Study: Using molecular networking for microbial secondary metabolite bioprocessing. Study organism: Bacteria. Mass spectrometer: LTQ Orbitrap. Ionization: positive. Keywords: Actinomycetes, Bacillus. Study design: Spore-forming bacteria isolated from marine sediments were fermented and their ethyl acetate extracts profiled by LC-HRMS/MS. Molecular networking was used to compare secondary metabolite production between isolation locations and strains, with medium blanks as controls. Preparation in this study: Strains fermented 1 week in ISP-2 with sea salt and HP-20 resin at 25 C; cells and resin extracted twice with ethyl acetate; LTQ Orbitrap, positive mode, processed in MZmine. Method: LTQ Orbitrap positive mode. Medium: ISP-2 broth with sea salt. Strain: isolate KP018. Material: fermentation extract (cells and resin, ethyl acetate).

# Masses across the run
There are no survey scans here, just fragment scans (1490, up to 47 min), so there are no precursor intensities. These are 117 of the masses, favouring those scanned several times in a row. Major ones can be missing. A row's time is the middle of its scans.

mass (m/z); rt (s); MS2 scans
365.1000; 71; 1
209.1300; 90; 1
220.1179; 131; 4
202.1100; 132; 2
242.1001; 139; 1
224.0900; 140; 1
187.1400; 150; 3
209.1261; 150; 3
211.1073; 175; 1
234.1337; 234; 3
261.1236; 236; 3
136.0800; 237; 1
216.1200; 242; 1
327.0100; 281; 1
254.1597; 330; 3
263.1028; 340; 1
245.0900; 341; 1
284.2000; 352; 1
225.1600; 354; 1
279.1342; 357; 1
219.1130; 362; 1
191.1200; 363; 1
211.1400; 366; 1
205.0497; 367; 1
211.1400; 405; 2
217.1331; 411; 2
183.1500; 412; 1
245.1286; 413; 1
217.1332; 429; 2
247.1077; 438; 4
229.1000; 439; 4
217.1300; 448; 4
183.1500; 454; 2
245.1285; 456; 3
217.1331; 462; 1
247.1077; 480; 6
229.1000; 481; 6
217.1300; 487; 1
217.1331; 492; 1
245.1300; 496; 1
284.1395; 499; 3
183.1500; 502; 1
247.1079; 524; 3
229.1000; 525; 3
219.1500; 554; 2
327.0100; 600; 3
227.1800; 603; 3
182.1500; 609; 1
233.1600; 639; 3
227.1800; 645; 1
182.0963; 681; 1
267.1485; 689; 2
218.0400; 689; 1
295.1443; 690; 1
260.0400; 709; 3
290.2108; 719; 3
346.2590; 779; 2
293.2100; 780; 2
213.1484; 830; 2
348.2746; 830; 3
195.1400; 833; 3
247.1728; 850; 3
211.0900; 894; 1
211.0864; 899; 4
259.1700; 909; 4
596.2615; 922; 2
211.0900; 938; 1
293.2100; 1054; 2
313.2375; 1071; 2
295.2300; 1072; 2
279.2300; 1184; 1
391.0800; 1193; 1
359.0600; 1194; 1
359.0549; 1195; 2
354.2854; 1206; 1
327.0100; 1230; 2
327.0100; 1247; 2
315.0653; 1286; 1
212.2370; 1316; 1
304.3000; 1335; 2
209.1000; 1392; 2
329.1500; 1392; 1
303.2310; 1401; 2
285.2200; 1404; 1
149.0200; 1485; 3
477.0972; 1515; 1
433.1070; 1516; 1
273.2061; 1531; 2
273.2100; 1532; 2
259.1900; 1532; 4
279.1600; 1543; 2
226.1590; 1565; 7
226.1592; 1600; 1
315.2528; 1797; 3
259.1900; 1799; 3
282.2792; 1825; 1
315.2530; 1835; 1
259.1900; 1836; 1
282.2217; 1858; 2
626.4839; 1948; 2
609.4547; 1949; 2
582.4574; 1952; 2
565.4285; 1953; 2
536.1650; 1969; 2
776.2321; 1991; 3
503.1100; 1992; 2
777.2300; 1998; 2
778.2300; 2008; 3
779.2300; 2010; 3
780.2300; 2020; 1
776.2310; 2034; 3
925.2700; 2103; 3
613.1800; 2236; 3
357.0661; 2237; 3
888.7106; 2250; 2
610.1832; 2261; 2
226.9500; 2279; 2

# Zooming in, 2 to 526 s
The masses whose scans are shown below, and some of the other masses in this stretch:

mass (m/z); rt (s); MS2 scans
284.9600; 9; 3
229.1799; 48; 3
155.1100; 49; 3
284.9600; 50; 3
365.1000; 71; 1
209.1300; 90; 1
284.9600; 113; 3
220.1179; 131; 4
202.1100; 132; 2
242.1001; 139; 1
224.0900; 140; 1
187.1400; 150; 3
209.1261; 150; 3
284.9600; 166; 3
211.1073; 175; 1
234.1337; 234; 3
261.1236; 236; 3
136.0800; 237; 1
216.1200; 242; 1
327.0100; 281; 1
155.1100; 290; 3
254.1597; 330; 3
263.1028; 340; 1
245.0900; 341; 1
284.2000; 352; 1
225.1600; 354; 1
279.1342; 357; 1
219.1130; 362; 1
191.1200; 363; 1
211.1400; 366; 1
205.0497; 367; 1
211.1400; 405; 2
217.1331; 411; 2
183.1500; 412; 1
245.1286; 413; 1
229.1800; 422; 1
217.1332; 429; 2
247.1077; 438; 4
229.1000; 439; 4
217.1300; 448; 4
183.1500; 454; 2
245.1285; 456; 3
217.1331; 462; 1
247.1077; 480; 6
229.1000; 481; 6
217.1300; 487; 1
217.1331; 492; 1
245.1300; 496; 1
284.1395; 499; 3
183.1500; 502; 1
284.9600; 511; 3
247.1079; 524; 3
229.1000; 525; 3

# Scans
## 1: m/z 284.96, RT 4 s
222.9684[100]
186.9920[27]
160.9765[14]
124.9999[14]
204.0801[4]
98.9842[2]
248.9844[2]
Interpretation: Putatively Tris(2-chloroethyl) phosphate (C6H12Cl3O4P, [M+H]+): O=P(OCCCl)(OCCCl)OCCCl. Belongs to Organic acids and derivatives / Organic phosphoric acids and derivatives.

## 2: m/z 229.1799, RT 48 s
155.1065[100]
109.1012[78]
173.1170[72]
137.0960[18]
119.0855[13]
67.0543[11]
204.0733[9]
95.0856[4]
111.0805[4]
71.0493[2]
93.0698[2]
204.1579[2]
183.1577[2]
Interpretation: Small ions: 173.1170 C9H17O3+, 155.1065 C9H15O2+, 109.1012 C8H13+, 67.0543 C5H7+. No formula scored well. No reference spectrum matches.

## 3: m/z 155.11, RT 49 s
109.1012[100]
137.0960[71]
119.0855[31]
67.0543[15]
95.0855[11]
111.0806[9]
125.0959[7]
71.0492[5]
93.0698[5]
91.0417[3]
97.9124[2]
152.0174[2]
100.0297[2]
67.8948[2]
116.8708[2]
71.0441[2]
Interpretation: No formula scored well. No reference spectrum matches.

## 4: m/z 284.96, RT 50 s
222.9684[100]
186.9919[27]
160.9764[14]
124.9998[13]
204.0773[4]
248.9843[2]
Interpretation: C6H12Cl3O4P, seen as [M+H]+. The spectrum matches Tris(2-chloroethyl) phosphate, O(CCCl)P(=O)(OCCCl)OCCCl (MSI level 2). (Organic acids and derivatives > Organic phosphoric acids and derivatives)

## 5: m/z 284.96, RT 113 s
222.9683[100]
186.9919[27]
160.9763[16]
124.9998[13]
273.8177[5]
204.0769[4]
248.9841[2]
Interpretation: [M+H]+ of Tris(2-chloroethyl) phosphate (C6H12Cl3O4P); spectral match. O=P(OCCCl)(OCCCl)OCCCl. Class: Organic acids and derivatives / Organic phosphoric acids and derivatives.

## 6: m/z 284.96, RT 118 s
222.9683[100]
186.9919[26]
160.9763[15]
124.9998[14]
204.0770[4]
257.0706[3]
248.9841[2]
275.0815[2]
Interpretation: Neutral formula C6H12Cl3O4P ([M+H]+); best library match Tris(2-chloroethyl) phosphate, SMILES C(Cl)COP(=O)(OCCCl)OCCCl. Belongs to Organic acids and derivatives / Organic phosphoric acids and derivatives.

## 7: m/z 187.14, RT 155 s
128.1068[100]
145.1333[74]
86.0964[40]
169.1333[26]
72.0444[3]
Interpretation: No formula scored well. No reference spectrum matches.

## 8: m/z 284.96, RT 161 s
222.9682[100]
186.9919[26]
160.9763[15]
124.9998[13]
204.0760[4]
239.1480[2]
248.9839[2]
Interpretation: [M+H]+, C6H12Cl3O4P, O=P(OCCCl)(OCCCl)OCCCl, Tris(2-chloroethyl) phosphate [level 2]. Belongs to Organic acids and derivatives > Organic phosphoric acids and derivatives.

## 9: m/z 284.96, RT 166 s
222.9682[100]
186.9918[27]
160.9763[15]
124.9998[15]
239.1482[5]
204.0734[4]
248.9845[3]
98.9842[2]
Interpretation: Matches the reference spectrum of Tris(2-chloroethyl) phosphate. Formula C6H12Cl3O4P, ion [M+H]+, structure O=P(OCCCl)(OCCCl)OCCCl.

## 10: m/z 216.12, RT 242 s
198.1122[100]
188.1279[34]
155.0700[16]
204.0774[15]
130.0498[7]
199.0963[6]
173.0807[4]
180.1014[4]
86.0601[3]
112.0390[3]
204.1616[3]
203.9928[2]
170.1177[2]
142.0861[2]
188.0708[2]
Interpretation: No formula scored well. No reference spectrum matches.

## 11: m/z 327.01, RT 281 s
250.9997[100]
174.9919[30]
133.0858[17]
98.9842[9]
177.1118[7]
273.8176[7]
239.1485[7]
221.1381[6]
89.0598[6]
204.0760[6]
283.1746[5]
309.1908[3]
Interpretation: Small ions: 89.0598 C4H9O2+. No formula scored well. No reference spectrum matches.

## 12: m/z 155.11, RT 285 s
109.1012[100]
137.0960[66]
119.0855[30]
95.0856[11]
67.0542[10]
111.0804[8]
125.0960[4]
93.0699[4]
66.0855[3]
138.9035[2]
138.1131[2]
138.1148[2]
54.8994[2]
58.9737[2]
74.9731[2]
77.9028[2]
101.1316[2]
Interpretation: No formula scored well. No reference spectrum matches.

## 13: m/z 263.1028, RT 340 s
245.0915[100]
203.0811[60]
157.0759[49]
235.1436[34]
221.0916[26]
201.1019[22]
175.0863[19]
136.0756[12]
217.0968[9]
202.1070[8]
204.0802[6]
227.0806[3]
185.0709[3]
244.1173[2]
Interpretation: Small ions: 157.0759 C10H9N2+, 136.0756 C8H10NO+. No formula scored well. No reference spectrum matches.

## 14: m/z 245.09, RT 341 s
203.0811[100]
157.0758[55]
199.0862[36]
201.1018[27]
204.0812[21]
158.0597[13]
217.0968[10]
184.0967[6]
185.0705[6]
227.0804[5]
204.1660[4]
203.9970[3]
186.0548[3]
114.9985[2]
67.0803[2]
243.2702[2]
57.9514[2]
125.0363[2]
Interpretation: Small ions: 157.0758 C10H9N2+. No formula scored well. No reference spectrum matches.

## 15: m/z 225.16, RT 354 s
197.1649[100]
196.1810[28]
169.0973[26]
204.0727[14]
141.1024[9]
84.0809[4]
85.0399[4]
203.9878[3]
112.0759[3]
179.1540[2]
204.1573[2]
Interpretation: Small ions: 169.0973 C8H13N2O2+, 141.1024 C7H13N2O+. No formula scored well. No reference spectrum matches.

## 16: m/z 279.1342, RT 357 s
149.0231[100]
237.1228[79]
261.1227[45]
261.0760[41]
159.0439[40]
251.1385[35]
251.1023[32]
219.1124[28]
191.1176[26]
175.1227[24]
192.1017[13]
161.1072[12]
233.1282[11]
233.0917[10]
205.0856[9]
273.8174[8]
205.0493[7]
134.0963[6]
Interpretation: Small ions: 161.1072 C10H13N2+, 134.0963 C9H12N+. No formula scored well. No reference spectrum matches.

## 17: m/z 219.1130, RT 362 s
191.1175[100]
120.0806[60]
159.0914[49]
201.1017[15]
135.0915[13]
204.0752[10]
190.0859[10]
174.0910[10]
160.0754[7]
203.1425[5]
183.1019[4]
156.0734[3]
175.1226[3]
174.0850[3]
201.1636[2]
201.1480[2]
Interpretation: Small ions: 159.0914 C10H11N2+, 135.0915 C8H11N2+, 120.0806 C8H10N+. No formula scored well. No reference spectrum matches.

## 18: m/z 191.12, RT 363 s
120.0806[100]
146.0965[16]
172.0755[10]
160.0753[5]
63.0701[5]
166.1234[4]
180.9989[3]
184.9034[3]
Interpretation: No formula scored well. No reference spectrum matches.

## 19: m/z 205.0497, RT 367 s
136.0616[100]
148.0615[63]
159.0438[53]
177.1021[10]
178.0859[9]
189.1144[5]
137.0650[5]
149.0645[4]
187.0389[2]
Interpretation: No formula scored well. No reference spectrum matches.

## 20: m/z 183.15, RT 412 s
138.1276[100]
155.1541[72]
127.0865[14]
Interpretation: Small ions: 155.1541 C9H19N2+, 138.1276 C9H16N+, 127.0865 C6H11N2O+. No formula scored well. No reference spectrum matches.

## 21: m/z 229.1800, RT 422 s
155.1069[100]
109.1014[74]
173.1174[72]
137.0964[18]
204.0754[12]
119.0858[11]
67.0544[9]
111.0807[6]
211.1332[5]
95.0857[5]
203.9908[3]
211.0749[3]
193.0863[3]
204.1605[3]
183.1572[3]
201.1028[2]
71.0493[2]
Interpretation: Small ions: 173.1174 C9H17O3+, 155.1069 C9H15O2+, 111.0807 C7H11O+, 109.1014 C8H13+, 67.0544 C5H7+. No formula scored well. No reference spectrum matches.

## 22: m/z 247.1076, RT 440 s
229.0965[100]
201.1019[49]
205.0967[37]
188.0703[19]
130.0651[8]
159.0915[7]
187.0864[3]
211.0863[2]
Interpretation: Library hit: N-Acetyltryptophan; C13H14N2O3; [M+H]+; CC(=O)NC(Cc1c[nH]c2ccccc12)C(=O)O.

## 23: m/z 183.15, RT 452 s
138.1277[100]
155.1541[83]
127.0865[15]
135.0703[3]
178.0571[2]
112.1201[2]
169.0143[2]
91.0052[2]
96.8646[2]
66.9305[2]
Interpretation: Small ions: 155.1541 C9H19N2+, 138.1277 C9H16N+, 127.0865 C6H11N2O+. No formula scored well. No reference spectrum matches.

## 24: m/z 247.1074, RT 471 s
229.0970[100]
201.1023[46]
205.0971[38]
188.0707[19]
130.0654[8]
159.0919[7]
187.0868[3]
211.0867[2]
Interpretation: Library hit: N-Acetyltryptophan; C13H14N2O3; [M+H]+; C(C)(=O)NC(Cc1c[nH]c2ccccc12)C(=O)O.

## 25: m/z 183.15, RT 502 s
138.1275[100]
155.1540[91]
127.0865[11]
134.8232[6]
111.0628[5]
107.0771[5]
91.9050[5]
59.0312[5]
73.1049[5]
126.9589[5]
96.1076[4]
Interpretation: Small ions: 155.1540 C9H19N2+, 138.1275 C9H16N+, 127.0865 C6H11N2O+. No formula scored well. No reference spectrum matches.

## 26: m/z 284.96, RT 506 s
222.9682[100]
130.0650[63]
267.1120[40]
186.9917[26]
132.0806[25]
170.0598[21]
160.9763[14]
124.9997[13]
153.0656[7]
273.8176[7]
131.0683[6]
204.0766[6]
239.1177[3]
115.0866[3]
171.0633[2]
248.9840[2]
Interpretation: No formula scored well. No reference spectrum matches.

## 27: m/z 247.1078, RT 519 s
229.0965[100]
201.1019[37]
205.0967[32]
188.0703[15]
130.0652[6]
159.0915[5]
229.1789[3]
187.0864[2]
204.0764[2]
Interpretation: Small ions: 159.0915 C10H11N2+, 130.0652 C9H8N+. No formula scored well. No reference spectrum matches.

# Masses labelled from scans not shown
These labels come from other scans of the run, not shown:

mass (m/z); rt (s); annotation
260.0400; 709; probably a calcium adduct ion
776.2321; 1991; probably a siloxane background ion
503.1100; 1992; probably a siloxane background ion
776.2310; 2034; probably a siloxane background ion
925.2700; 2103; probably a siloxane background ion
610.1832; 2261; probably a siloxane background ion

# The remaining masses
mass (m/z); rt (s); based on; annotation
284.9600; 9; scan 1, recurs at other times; putatively Tris(2-chloroethyl) phosphate, C6H12Cl3O4P [M+H]+, usually a lab contaminant (perhaps background, or a peak's tail)
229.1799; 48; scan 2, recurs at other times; no label (perhaps background, or a peak's tail)
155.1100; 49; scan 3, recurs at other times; no label (perhaps background, or a peak's tail)
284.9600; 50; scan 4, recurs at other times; putatively Tris(2-chloroethyl) phosphate, C6H12Cl3O4P [M+H]+, usually a lab contaminant (perhaps background, or a peak's tail)
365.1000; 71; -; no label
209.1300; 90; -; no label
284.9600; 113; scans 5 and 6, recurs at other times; putatively Tris(2-chloroethyl) phosphate, C6H12Cl3O4P [M+H]+, usually a lab contaminant (perhaps background, or a peak's tail)
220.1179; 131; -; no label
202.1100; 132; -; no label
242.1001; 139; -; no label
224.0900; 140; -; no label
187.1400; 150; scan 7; no label
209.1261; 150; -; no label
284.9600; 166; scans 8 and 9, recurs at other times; putatively Tris(2-chloroethyl) phosphate, C6H12Cl3O4P [M+H]+, usually a lab contaminant (perhaps background, or a peak's tail)
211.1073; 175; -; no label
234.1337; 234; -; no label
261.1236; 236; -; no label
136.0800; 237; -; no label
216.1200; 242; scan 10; no label
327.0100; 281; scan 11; no label
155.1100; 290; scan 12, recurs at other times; no label (perhaps background, or a peak's tail)
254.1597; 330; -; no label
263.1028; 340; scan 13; no label
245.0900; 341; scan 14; no label
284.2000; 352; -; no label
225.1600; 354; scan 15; no label
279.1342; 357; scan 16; no label
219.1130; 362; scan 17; no label
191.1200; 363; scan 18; no label
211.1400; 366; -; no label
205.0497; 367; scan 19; no label
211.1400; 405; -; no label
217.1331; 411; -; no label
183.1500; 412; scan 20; no label
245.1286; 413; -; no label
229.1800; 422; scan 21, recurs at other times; no label (perhaps background, or a peak's tail)
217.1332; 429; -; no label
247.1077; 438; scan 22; putatively N-Acetyltryptophan, C13H14N2O3 [M+H]+
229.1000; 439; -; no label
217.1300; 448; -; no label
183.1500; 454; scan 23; no label
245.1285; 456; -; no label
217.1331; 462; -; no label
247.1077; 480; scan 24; putatively N-Acetyltryptophan, C13H14N2O3 [M+H]+
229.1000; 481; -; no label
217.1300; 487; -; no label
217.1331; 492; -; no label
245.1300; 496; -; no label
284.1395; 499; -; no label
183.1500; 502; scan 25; no label
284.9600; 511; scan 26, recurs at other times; no label (perhaps background, or a peak's tail)
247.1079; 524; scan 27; no label
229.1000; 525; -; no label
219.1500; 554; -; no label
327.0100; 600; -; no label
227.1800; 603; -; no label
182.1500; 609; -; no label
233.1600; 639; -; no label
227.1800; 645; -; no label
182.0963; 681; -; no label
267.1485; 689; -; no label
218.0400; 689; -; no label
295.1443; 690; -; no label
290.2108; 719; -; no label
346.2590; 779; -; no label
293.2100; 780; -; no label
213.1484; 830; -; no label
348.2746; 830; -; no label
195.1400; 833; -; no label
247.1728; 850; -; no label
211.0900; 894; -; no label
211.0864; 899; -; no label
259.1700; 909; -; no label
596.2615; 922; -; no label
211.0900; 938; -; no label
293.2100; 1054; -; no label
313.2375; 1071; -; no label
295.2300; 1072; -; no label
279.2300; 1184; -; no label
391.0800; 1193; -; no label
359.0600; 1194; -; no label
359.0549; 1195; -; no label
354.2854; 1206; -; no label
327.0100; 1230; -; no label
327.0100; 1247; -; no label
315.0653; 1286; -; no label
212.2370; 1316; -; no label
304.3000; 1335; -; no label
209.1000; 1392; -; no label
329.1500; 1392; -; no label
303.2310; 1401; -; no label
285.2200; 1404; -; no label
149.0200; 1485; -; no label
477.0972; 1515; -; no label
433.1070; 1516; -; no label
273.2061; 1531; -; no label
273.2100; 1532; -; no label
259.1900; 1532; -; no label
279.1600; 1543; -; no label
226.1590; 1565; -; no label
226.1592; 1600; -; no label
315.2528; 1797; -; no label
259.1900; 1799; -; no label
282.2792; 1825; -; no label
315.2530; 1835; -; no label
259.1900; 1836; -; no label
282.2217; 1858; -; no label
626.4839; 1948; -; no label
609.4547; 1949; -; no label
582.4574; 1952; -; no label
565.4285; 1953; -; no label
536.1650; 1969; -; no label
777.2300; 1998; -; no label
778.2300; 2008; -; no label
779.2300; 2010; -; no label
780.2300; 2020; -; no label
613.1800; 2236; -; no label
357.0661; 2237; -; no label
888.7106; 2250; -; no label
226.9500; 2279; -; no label